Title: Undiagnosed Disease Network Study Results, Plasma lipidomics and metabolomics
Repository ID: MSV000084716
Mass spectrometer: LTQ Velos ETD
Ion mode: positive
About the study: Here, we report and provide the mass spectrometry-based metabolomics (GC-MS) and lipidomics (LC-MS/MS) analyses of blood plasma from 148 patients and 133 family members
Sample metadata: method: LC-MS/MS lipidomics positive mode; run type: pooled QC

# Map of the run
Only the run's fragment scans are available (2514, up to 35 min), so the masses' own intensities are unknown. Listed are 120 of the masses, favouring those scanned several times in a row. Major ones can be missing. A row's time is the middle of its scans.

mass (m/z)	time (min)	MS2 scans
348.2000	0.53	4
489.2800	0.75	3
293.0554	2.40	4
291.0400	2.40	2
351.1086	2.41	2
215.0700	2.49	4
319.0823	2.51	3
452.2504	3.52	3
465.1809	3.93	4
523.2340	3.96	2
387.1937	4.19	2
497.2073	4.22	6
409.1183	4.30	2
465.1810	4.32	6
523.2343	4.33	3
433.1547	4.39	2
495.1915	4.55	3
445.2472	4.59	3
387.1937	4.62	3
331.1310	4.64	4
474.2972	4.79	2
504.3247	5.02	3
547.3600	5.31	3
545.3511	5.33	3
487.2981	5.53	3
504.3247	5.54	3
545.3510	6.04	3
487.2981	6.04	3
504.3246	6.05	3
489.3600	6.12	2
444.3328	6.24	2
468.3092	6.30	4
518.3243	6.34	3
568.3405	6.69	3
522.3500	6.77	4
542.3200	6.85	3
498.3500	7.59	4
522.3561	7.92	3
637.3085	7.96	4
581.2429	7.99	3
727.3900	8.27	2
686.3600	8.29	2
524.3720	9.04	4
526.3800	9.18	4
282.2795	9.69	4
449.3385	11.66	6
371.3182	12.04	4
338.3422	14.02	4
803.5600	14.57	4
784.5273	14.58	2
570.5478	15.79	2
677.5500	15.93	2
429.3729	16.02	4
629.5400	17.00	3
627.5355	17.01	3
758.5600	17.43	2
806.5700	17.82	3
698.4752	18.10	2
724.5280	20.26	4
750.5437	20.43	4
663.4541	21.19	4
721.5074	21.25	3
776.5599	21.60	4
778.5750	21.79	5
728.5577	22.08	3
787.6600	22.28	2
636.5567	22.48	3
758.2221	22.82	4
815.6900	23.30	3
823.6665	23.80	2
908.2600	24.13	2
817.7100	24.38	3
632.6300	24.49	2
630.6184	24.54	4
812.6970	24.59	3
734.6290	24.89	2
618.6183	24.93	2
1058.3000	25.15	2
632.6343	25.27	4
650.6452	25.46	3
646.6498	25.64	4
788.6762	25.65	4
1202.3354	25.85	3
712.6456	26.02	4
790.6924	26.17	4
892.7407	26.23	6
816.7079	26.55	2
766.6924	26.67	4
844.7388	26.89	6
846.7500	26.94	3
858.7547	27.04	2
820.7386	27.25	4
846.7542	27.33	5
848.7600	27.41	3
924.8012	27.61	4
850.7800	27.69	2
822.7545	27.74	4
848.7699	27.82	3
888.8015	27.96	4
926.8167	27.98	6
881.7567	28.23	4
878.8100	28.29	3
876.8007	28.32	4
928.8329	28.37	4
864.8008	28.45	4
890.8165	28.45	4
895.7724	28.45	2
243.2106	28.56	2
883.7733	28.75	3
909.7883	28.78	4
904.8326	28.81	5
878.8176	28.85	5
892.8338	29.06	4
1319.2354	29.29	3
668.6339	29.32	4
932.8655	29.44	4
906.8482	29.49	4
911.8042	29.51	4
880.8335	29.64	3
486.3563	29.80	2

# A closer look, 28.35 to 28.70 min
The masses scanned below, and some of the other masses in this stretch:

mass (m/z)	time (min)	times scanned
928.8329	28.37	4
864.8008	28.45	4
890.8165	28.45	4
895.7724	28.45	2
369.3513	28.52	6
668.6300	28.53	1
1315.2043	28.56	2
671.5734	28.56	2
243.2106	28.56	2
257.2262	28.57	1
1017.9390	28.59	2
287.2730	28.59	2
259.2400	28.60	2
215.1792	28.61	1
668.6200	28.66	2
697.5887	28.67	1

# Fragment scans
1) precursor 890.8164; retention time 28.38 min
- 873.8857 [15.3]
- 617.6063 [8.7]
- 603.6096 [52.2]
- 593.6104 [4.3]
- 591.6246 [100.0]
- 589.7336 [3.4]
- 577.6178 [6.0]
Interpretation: Ion formula C56H108NO6+; adduct and structure open. This scan alone may not settle the call.

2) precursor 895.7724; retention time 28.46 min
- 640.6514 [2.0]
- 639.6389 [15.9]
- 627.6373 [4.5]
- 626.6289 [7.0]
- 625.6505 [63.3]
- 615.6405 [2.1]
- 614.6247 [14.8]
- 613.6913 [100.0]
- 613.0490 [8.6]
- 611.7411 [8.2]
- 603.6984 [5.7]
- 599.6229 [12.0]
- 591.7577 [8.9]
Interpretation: Ion formula C56H104NaO6+; adduct and structure open. This scan alone may not settle the call.

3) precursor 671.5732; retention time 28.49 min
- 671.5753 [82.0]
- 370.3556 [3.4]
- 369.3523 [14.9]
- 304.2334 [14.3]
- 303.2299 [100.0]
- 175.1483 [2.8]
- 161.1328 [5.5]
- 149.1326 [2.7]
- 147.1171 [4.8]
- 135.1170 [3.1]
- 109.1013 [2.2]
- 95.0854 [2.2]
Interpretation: A weak lead: CE 18:2, C45H76O2, [M+Na]+. Confidence 0.57.
Assigned peaks: 147.1171 C11H15+ | 161.1328 C12H17+ | 303.2299 C18H32NaO2+ | 369.3523 C27H45+ | 671.5753 precursor

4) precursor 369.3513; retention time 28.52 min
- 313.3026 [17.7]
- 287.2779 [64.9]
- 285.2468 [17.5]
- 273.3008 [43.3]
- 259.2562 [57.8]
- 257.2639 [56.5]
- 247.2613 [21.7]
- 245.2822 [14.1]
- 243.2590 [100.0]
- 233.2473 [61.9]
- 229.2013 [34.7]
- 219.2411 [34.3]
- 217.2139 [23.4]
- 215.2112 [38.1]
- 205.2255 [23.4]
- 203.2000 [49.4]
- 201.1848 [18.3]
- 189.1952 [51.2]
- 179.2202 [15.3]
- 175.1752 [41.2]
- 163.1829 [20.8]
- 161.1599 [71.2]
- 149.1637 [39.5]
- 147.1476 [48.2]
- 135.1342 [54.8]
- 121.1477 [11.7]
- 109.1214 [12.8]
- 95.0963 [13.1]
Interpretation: Ion formula C27H45+; adduct and structure open. This scan alone may not settle the call. Much of the strong signal is not assigned to this ion.

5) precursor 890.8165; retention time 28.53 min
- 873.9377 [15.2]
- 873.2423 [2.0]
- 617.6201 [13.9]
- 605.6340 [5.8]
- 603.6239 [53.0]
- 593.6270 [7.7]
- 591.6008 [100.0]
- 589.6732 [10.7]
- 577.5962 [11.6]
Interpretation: Ion formula probably C56H108NO6+. Much of the strong signal is not assigned to this ion.

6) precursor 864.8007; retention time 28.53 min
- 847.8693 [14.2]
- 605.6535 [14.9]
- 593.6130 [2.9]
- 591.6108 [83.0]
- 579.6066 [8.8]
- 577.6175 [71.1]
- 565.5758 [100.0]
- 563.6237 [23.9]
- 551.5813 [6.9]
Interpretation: Ion formula C54H106NO6+; adduct and structure open. Confidence 0.97. Class: Glycerolipids. This scan alone may not settle the call.
Assigned peaks: 579.6066 C39H79O2+ | 591.6108 C40H79O2+

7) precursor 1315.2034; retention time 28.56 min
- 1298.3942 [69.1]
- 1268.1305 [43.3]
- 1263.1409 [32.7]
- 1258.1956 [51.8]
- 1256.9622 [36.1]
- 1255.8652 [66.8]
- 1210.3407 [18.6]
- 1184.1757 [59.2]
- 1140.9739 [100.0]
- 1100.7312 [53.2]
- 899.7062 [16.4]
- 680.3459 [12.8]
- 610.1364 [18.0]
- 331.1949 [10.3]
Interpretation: Ion formula probably C90H156NO4+. Another ion of the same compound would help confirm this. Much of the strong signal is not assigned to this ion.

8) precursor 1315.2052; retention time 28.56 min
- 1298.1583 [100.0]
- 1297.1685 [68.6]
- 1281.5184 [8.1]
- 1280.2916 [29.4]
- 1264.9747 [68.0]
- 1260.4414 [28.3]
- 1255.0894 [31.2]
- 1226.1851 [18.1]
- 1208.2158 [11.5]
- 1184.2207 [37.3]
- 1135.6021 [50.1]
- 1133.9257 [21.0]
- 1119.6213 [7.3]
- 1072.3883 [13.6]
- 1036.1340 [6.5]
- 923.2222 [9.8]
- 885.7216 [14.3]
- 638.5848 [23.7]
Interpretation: Ion formula probably C90H156NO4+. Another ion of the same compound would help confirm this.

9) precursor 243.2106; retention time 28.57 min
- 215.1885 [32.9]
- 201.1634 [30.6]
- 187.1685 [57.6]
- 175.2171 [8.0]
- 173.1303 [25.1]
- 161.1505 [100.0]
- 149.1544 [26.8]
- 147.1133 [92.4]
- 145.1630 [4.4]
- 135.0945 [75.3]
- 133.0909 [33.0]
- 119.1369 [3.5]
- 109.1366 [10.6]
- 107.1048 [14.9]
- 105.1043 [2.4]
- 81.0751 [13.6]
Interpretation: Ion formula C18H27+; adduct and structure open. This scan alone may not settle the call. Much of the strong signal is not assigned to this ion.

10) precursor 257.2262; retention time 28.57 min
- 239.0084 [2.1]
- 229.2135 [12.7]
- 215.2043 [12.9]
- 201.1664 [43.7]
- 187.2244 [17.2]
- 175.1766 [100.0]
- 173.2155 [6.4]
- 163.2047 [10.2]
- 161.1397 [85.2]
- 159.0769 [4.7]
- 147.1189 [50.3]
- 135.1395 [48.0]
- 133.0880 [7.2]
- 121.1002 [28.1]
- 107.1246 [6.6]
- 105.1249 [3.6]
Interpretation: Ion formula C19H29+; adduct and structure open. This scan alone may not settle the call. Much of the strong signal is not assigned to this ion.

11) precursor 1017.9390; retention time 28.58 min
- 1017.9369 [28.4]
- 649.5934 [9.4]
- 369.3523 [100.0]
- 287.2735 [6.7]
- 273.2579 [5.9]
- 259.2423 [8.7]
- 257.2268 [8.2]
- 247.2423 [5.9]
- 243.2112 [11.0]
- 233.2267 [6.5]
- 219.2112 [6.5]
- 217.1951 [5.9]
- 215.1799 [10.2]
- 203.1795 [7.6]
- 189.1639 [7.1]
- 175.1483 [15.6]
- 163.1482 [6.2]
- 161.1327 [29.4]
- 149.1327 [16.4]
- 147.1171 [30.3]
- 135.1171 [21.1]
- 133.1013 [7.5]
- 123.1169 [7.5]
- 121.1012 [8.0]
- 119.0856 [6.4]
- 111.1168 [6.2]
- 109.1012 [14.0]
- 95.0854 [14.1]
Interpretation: Small ions: 163.1482 C12H19+, 161.1327 C12H17+, 149.1327 C11H17+, 147.1171 C11H15+, 135.1171 C10H15+, 133.1013 C10H13+, 123.1169 C9H15+, 121.1012 C9H13+, 119.0856 C9H11+, 111.1168 C8H15+, 109.1012 C8H13+, 95.0854 C7H11+. No formula scored well. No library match.

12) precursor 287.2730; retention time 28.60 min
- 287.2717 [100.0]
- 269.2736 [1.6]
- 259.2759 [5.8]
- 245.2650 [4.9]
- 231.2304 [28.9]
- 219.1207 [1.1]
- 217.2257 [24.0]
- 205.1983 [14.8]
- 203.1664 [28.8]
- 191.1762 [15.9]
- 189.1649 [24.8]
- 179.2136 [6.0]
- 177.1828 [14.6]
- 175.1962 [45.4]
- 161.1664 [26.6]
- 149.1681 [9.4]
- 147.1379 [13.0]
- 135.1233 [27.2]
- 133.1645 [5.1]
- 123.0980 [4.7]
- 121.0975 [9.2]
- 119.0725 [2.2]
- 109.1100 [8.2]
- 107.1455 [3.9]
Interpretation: No formula scored well. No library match.

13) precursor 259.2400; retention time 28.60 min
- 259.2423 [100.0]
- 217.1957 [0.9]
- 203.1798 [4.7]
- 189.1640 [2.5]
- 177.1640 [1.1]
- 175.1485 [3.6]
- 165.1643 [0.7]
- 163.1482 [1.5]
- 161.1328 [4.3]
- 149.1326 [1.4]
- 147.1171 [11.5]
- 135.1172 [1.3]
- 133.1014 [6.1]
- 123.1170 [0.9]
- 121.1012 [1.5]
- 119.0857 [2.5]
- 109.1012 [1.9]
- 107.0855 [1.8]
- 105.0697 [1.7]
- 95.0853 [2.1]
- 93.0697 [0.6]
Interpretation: Small ions: 165.1643 C12H21+, 123.1170 C9H15+, 109.1012 C8H13+, 105.0697 C8H9+, 95.0853 C7H11+. No formula scored well. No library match.

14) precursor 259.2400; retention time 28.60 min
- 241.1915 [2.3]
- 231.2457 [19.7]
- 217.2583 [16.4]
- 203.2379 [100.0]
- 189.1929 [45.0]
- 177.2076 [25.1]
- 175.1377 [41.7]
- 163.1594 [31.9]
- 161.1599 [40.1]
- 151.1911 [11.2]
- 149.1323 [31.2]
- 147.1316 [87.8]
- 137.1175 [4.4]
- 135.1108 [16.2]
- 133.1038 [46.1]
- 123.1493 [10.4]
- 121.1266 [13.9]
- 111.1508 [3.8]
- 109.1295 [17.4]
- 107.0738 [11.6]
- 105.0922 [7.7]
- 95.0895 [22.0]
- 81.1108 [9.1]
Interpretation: Neutral losses: CO to 231.2457. Small ions: 149.1323 C11H17+. No formula scored well. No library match.

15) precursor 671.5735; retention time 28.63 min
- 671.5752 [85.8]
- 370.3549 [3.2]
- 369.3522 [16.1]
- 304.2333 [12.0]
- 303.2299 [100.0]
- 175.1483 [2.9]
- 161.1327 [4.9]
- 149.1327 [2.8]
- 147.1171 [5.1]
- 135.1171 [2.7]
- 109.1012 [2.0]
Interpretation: A weak lead: CE 18:2, C45H76O2, [M+Na]+. Confidence 0.58.
Assigned peaks: 147.1171 C11H15+ | 161.1327 C12H17+ | 303.2299 C18H32NaO2+ | 369.3522 C27H45+ | 671.5752 precursor

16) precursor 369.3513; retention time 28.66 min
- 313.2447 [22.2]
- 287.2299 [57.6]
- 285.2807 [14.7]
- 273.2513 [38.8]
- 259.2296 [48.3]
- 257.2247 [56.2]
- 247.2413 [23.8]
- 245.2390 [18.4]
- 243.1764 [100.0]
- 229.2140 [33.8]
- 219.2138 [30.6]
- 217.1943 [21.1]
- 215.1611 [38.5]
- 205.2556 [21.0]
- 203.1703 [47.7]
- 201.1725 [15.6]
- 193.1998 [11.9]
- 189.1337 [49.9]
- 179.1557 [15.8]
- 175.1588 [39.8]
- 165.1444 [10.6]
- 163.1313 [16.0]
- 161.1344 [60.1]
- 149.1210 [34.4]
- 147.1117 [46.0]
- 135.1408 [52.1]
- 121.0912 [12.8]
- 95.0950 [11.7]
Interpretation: Ion formula probably C27H45+. This scan alone may not settle the call. Much of the strong signal is not assigned to this ion.

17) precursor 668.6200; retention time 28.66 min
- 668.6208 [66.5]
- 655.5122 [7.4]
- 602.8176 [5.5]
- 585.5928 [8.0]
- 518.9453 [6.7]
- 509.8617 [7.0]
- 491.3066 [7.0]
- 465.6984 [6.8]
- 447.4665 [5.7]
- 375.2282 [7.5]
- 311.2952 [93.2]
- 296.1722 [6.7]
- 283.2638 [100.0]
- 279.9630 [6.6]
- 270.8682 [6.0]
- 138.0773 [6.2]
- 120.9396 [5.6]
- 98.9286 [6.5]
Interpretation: Ion formula probably C41H82NO5+.
Assigned peaks: 283.2638 C18H35O2+ | 311.2952 C20H39O2+ | 668.6208 precursor

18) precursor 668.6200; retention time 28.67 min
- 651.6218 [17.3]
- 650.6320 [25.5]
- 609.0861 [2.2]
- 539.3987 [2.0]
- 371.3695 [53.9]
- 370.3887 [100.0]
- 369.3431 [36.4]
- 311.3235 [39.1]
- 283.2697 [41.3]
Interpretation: Ion formula probably C41H82NO5+.

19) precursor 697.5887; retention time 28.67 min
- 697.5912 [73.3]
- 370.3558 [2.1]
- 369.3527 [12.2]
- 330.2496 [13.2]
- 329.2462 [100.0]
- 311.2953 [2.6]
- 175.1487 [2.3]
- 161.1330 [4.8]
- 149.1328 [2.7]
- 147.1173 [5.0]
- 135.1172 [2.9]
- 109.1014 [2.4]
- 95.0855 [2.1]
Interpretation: Ion C47H78NaO2+, likely [M+Na]+ of C47H78O2; structure open. Confidence 0.94. Class: Steroids and steroid derivatives.
Assigned peaks: 147.1173 C11H15+ | 161.1330 C12H17+ | 329.2462 C20H34NaO2+ | 369.3527 C27H45+ | 697.5912 precursor

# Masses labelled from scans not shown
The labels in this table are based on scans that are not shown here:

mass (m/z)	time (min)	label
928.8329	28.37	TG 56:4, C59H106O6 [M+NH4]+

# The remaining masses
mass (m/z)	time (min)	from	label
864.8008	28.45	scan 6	probably C54H106NO6+
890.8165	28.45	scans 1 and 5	probably C56H108NO6+
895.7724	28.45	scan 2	probably C56H104NaO6+
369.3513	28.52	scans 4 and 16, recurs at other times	probably C27H45+ (the spectrum may be mixed) (perhaps background, or a peak's tail)
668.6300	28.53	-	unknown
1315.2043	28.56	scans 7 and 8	tentatively C90H156NO4+ (the spectrum may be mixed)
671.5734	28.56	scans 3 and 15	tentatively CE 18:2, C45H76O2 [M+Na]+
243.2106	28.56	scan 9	probably C18H27+ (the spectrum may be mixed)
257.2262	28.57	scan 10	probably C19H29+ (the spectrum may be mixed)
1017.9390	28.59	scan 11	unknown
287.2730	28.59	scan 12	unknown
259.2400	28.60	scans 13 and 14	unknown
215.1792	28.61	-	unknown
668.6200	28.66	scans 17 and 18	tentatively C41H82NO5+
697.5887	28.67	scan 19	probably C47H78O2 [M+Na]+